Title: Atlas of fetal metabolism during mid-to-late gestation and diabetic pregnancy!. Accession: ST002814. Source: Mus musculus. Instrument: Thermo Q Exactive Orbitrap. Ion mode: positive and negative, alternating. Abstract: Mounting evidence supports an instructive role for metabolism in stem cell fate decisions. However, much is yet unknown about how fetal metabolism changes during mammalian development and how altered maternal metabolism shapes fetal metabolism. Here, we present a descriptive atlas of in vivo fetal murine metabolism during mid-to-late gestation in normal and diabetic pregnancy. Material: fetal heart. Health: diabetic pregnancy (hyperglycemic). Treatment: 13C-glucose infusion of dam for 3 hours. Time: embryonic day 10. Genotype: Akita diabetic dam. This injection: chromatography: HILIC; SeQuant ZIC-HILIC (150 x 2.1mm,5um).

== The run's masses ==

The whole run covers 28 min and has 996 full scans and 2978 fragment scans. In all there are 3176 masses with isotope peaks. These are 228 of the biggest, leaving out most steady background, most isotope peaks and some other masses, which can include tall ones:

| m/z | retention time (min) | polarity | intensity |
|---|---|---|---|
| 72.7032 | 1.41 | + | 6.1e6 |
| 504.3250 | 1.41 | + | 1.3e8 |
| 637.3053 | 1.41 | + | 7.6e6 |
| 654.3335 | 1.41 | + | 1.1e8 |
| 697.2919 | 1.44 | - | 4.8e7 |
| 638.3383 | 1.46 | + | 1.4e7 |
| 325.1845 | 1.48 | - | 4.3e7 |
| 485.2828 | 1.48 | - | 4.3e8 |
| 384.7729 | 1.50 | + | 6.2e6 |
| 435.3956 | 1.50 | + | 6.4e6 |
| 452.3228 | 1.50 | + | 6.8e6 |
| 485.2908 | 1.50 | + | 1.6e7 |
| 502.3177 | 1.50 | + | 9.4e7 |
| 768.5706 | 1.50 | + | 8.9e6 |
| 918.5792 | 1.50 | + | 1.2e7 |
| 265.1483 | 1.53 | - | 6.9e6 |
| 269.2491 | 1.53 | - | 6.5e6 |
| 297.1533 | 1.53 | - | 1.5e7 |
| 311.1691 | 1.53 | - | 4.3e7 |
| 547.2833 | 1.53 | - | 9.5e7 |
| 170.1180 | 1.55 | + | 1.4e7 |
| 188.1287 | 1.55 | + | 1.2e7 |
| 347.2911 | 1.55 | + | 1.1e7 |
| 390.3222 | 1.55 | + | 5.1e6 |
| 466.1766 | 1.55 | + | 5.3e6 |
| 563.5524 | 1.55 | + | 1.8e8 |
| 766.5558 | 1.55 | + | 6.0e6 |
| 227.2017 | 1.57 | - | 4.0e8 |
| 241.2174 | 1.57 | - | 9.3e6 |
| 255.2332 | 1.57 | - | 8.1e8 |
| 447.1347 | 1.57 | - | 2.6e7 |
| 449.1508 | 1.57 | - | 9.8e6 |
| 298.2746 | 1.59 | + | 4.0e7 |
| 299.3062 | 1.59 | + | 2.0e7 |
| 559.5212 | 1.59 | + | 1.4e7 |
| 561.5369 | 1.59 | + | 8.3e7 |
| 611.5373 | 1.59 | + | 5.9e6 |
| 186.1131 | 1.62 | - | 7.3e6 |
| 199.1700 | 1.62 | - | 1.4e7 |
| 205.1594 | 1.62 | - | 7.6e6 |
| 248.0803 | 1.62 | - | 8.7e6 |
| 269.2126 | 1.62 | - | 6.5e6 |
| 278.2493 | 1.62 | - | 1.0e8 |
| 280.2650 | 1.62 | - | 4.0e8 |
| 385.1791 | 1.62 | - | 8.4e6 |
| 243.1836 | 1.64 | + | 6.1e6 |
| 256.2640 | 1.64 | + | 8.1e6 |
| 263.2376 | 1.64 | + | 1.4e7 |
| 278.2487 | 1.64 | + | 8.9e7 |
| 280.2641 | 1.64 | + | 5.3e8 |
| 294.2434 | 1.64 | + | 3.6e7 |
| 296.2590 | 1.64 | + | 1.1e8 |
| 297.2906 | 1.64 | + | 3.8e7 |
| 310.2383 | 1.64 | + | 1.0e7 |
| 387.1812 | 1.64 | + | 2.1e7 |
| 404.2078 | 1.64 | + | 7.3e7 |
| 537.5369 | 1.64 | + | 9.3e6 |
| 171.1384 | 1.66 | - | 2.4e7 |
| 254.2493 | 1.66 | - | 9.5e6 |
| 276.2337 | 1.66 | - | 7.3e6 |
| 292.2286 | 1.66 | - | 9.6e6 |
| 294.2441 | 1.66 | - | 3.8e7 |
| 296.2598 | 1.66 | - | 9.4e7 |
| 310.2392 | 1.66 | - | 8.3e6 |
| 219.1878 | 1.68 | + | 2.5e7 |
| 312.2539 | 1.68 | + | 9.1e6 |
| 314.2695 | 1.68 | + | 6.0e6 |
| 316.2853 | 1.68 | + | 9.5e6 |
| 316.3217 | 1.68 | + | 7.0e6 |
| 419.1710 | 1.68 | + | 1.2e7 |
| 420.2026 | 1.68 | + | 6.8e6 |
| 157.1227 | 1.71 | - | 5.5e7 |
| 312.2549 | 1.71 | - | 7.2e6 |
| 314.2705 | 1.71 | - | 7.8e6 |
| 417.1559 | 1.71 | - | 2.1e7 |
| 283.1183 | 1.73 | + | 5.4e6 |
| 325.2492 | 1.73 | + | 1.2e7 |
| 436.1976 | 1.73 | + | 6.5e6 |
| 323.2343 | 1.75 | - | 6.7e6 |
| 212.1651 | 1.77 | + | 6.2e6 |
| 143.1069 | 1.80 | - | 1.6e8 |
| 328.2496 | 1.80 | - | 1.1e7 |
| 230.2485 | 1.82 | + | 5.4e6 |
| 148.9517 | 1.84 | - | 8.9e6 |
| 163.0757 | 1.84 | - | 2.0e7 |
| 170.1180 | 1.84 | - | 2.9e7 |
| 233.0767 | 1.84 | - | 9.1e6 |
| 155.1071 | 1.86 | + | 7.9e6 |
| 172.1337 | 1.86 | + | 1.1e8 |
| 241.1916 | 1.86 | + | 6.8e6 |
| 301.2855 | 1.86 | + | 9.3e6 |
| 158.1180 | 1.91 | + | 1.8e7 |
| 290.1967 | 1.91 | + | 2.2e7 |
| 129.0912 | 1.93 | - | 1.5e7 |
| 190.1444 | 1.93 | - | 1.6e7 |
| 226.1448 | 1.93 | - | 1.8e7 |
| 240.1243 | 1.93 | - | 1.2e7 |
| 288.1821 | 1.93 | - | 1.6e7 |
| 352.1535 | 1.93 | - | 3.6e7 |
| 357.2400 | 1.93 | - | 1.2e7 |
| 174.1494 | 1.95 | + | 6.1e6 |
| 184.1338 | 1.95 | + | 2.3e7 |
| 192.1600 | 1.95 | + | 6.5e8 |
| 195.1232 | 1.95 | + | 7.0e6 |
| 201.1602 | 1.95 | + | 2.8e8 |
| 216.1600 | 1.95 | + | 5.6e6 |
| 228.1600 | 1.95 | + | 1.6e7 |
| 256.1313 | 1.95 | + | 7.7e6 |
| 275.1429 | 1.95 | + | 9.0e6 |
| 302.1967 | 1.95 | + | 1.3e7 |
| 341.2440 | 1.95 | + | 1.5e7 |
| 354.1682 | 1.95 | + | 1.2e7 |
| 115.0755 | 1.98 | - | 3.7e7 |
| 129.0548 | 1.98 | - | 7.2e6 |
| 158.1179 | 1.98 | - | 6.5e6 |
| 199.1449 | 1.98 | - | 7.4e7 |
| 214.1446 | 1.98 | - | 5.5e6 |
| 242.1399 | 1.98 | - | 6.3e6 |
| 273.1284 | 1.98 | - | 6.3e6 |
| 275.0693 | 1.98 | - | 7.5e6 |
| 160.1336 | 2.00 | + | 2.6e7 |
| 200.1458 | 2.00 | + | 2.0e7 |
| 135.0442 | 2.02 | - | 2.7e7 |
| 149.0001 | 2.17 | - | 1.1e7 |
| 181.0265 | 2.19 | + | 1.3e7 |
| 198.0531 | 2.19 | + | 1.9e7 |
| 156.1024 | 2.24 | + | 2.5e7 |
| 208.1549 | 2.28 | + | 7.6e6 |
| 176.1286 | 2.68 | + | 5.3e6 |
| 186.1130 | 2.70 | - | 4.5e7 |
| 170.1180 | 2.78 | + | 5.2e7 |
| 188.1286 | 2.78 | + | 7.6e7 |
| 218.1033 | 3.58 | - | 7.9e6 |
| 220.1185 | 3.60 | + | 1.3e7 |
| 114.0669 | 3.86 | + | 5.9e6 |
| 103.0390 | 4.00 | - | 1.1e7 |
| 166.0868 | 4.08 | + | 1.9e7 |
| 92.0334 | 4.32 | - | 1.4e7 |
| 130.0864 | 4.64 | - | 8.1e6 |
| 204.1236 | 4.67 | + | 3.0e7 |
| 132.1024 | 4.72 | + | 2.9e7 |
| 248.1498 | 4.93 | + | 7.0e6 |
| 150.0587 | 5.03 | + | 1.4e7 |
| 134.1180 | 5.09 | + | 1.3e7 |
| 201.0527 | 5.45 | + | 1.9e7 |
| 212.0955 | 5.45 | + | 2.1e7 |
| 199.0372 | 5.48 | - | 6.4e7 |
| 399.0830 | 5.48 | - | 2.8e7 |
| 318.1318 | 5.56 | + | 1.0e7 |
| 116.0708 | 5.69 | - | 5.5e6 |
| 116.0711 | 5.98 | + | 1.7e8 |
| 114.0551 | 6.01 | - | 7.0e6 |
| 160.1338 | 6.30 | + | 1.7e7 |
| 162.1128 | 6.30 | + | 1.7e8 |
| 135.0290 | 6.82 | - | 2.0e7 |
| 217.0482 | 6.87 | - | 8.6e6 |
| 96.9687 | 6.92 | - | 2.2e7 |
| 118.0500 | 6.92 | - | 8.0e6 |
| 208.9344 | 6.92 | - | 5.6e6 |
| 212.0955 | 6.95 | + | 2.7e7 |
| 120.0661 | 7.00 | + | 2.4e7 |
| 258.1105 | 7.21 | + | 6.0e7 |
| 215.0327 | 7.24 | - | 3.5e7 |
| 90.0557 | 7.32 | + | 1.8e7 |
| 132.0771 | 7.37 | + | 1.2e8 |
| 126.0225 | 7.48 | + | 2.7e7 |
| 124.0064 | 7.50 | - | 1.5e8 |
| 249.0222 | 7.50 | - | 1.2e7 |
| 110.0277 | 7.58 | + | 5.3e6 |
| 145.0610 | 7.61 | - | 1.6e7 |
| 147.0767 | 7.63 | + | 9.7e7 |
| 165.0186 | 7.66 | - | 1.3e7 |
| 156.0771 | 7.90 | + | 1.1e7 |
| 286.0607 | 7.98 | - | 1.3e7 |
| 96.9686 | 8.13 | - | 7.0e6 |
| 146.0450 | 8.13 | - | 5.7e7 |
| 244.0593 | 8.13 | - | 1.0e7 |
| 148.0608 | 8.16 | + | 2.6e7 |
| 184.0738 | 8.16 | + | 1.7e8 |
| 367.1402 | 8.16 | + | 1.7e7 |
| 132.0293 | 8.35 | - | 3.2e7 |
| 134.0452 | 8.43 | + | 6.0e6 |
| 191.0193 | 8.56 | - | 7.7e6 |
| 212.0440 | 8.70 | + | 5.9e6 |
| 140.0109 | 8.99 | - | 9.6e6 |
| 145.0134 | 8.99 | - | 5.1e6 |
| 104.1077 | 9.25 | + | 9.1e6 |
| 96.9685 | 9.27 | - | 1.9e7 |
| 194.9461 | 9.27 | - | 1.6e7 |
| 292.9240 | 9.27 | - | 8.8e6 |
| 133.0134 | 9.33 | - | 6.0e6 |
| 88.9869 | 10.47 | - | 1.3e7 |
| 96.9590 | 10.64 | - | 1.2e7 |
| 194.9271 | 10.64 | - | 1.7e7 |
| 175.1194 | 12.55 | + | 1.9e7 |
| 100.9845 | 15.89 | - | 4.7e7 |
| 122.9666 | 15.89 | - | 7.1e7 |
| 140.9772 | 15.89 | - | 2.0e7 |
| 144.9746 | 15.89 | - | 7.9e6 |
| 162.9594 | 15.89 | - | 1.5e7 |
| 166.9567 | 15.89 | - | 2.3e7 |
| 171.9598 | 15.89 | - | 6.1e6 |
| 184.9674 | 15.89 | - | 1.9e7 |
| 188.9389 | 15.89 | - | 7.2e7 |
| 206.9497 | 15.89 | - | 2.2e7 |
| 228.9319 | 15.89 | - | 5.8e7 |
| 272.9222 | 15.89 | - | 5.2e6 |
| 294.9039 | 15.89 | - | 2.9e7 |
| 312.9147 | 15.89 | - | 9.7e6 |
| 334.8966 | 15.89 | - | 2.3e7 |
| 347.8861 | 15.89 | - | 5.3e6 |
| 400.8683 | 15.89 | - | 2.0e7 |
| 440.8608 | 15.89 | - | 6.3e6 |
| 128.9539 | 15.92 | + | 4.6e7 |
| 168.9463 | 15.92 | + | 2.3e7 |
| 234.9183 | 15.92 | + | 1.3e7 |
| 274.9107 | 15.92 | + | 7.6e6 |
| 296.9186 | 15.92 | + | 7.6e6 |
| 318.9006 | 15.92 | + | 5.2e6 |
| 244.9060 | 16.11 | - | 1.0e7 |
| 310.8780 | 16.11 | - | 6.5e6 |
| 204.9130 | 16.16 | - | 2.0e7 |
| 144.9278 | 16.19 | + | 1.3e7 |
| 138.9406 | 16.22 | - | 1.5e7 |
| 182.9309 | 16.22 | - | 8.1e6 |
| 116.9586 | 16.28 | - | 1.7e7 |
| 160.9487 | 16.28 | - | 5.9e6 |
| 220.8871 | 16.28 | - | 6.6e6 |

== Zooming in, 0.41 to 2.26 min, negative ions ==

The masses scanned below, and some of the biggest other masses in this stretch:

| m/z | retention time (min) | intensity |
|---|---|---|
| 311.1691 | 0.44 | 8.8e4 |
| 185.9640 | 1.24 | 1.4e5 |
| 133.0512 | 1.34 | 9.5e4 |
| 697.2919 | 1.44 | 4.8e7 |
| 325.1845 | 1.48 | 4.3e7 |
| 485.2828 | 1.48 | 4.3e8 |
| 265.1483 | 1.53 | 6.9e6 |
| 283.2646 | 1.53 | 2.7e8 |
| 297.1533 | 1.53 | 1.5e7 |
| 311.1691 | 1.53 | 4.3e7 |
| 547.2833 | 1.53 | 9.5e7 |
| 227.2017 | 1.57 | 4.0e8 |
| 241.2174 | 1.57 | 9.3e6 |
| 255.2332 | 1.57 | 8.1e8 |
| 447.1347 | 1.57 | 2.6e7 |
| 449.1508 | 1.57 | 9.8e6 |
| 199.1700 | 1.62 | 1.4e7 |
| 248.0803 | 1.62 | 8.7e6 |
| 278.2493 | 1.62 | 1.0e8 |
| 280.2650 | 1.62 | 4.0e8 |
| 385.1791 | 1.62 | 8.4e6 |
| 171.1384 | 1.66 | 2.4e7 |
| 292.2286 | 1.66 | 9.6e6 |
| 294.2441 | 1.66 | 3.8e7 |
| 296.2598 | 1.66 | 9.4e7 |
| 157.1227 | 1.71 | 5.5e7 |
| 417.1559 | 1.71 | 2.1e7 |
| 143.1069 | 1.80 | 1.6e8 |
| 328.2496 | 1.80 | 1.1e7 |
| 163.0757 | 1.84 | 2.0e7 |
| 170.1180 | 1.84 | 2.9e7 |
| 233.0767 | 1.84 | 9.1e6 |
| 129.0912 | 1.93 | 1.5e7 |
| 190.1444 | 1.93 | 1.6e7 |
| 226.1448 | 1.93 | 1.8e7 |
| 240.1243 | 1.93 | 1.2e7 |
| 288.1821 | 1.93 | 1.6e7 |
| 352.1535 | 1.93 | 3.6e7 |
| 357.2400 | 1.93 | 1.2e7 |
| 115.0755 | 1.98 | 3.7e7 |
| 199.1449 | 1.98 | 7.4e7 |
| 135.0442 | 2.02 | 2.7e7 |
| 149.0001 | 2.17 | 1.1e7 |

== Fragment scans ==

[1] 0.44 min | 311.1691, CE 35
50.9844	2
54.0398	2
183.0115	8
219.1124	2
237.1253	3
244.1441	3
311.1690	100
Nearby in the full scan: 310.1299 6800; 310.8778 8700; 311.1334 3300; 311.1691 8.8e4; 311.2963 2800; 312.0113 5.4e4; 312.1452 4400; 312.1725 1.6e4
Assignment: Best ion formula, uncertain: C17H27O3S-.

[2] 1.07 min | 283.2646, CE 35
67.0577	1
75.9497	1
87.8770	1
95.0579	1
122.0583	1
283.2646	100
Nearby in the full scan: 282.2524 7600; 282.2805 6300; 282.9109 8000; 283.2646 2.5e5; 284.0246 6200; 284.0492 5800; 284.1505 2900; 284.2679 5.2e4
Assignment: Best ion formula, uncertain: C18H35O2-.

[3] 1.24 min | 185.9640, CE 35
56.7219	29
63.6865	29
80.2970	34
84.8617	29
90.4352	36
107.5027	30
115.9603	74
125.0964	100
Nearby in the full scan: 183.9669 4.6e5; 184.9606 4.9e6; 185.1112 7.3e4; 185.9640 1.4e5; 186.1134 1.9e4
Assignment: Likely inorganic or metal-containing ion. A better scan would help confirm this. Confidence 0.78.

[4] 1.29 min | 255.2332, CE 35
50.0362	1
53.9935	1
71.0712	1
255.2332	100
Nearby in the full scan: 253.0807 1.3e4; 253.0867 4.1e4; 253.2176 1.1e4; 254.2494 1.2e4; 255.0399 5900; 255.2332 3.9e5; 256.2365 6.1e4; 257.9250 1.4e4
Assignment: Best ion formula, uncertain: C16H31O2-.

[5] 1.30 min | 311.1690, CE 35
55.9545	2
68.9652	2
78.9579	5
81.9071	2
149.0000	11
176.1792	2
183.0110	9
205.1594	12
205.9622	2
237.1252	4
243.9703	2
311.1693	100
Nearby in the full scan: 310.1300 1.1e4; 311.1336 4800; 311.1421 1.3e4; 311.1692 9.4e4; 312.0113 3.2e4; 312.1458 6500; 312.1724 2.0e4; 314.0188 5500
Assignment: Composition C17H27O3S-; not identified further. A better scan would help confirm this.

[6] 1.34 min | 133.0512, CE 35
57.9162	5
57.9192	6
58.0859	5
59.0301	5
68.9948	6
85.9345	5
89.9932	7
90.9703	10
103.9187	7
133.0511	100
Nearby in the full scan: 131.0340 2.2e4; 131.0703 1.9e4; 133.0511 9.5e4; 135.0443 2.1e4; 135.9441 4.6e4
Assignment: Best ion formula, uncertain: C5H9O4-.

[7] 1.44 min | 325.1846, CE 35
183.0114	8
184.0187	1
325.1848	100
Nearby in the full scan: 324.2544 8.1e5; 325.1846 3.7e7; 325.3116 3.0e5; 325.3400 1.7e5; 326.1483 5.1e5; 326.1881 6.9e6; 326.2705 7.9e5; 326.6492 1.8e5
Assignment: Composition C18H29O3S-; not identified further. A better scan would help confirm this.

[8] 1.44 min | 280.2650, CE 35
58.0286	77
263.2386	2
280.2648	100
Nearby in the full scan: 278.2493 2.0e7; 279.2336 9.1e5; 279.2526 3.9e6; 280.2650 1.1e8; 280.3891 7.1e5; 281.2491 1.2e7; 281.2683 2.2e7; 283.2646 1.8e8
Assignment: Composition C18H34NO-; not identified further.

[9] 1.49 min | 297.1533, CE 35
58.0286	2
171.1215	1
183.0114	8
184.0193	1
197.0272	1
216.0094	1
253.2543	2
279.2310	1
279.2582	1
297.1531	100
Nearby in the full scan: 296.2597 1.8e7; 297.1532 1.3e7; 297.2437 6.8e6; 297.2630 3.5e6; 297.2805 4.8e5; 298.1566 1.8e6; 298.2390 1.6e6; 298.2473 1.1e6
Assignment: Ion C16H25O3S-, likely [M-H]- of C16H26O3S; structure open.

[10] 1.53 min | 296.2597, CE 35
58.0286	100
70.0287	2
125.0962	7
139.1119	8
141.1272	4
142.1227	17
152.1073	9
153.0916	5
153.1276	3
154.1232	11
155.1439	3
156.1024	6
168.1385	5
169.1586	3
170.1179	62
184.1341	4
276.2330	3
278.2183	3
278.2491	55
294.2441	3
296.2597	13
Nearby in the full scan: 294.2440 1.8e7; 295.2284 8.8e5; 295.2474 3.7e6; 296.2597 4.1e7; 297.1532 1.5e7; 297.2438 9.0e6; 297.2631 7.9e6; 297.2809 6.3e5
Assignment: Composition C18H34NO2-; not identified further.

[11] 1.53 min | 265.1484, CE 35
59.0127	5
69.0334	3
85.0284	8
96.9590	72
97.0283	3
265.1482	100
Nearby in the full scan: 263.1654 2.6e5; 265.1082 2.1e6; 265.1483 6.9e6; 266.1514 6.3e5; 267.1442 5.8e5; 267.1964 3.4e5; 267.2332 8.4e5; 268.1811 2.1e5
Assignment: Best ion formula, uncertain: C12H25O4S-. A better scan would help confirm this.

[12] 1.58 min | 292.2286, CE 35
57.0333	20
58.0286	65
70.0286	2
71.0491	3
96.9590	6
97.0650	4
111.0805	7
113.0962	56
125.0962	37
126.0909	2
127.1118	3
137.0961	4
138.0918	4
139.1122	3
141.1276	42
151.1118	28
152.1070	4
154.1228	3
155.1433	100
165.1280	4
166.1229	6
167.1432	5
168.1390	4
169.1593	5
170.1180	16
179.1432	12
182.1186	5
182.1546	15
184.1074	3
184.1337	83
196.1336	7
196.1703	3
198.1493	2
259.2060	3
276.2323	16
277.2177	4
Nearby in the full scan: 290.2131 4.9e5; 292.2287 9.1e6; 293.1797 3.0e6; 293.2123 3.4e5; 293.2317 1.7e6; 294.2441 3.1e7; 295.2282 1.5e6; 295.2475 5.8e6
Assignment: Composition C18H30NO2-; not identified further. A better scan would help confirm this.

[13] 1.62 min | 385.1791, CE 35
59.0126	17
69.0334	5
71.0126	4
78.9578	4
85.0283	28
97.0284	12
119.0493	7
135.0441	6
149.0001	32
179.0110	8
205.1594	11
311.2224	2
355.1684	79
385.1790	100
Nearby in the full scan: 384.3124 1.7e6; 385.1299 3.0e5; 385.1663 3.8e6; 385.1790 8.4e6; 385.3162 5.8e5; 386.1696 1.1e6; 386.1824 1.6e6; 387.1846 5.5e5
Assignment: Likely metal adduct ion. Confidence 0.50.

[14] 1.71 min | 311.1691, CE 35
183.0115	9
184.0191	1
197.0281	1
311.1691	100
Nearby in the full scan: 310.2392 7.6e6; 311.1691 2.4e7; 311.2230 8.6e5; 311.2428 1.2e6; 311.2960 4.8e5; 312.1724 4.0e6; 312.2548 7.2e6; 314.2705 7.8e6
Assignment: Best ion formula, uncertain: C17H27O3S-. A better scan would help confirm this.

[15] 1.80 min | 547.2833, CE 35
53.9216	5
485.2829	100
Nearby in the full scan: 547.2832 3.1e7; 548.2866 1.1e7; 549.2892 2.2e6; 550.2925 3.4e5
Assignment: Candidate ion formulas, none certain: C30H44O7P-, score 0.41.

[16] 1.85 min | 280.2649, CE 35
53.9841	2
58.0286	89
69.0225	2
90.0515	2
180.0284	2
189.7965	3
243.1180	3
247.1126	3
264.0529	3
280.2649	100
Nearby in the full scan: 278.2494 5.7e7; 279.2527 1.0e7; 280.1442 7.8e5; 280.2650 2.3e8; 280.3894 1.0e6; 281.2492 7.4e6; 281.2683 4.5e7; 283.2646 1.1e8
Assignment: Best ion formula, uncertain: C18H34NO-.

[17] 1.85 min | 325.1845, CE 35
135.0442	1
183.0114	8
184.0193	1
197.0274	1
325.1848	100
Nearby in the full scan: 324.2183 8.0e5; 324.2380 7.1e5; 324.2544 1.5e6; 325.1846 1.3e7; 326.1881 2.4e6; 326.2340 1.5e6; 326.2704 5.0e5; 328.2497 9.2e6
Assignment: Composition C18H29O3S-; not identified further. A better scan would help confirm this.

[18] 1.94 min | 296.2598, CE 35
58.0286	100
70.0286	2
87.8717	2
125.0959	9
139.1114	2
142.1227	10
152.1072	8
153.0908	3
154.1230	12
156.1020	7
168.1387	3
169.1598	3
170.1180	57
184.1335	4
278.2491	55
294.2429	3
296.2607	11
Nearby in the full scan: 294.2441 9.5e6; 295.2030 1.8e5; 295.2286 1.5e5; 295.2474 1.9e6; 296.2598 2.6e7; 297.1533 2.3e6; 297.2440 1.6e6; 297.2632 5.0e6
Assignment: Composition C18H34NO2-; not identified further.

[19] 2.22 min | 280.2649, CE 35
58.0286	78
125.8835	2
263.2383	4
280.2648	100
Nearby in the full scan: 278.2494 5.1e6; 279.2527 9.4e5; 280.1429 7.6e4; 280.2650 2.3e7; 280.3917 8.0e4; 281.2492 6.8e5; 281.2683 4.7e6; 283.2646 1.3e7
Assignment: Best ion formula, uncertain: C18H34NO-.

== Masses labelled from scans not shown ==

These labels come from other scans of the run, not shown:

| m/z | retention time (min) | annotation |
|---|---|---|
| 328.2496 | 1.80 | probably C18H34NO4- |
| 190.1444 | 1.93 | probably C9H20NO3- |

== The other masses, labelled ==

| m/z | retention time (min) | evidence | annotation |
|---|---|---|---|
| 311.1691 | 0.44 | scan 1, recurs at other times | tentatively C17H27O3S- (perhaps background, or a peak's tail) |
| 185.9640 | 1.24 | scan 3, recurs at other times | probably an inorganic or metal-containing ion (perhaps background, or a peak's tail) |
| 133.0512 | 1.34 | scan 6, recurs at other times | tentatively C5H9O4- (perhaps background, or a peak's tail) |
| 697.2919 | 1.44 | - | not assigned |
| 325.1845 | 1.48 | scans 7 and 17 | probably C18H29O3S- |
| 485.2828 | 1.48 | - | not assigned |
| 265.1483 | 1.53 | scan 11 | tentatively C12H25O4S- |
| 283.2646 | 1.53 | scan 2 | tentatively C18H35O2- |
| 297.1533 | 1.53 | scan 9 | probably C16H26O3S [M-H]- |
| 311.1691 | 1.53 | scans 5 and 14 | probably C17H27O3S- |
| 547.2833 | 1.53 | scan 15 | not assigned |
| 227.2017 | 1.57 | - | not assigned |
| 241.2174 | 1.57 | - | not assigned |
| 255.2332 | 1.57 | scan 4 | tentatively C16H31O2- |
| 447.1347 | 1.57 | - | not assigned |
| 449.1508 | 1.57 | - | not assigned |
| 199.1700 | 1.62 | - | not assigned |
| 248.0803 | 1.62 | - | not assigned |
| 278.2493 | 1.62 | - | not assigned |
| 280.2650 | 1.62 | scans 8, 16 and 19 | probably C18H34NO- |
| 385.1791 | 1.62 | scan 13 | probably a metal adduct ion |
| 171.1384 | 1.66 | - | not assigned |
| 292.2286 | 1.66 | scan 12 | probably C18H30NO2- |
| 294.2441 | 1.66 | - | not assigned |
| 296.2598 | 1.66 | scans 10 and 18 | probably C18H34NO2- |
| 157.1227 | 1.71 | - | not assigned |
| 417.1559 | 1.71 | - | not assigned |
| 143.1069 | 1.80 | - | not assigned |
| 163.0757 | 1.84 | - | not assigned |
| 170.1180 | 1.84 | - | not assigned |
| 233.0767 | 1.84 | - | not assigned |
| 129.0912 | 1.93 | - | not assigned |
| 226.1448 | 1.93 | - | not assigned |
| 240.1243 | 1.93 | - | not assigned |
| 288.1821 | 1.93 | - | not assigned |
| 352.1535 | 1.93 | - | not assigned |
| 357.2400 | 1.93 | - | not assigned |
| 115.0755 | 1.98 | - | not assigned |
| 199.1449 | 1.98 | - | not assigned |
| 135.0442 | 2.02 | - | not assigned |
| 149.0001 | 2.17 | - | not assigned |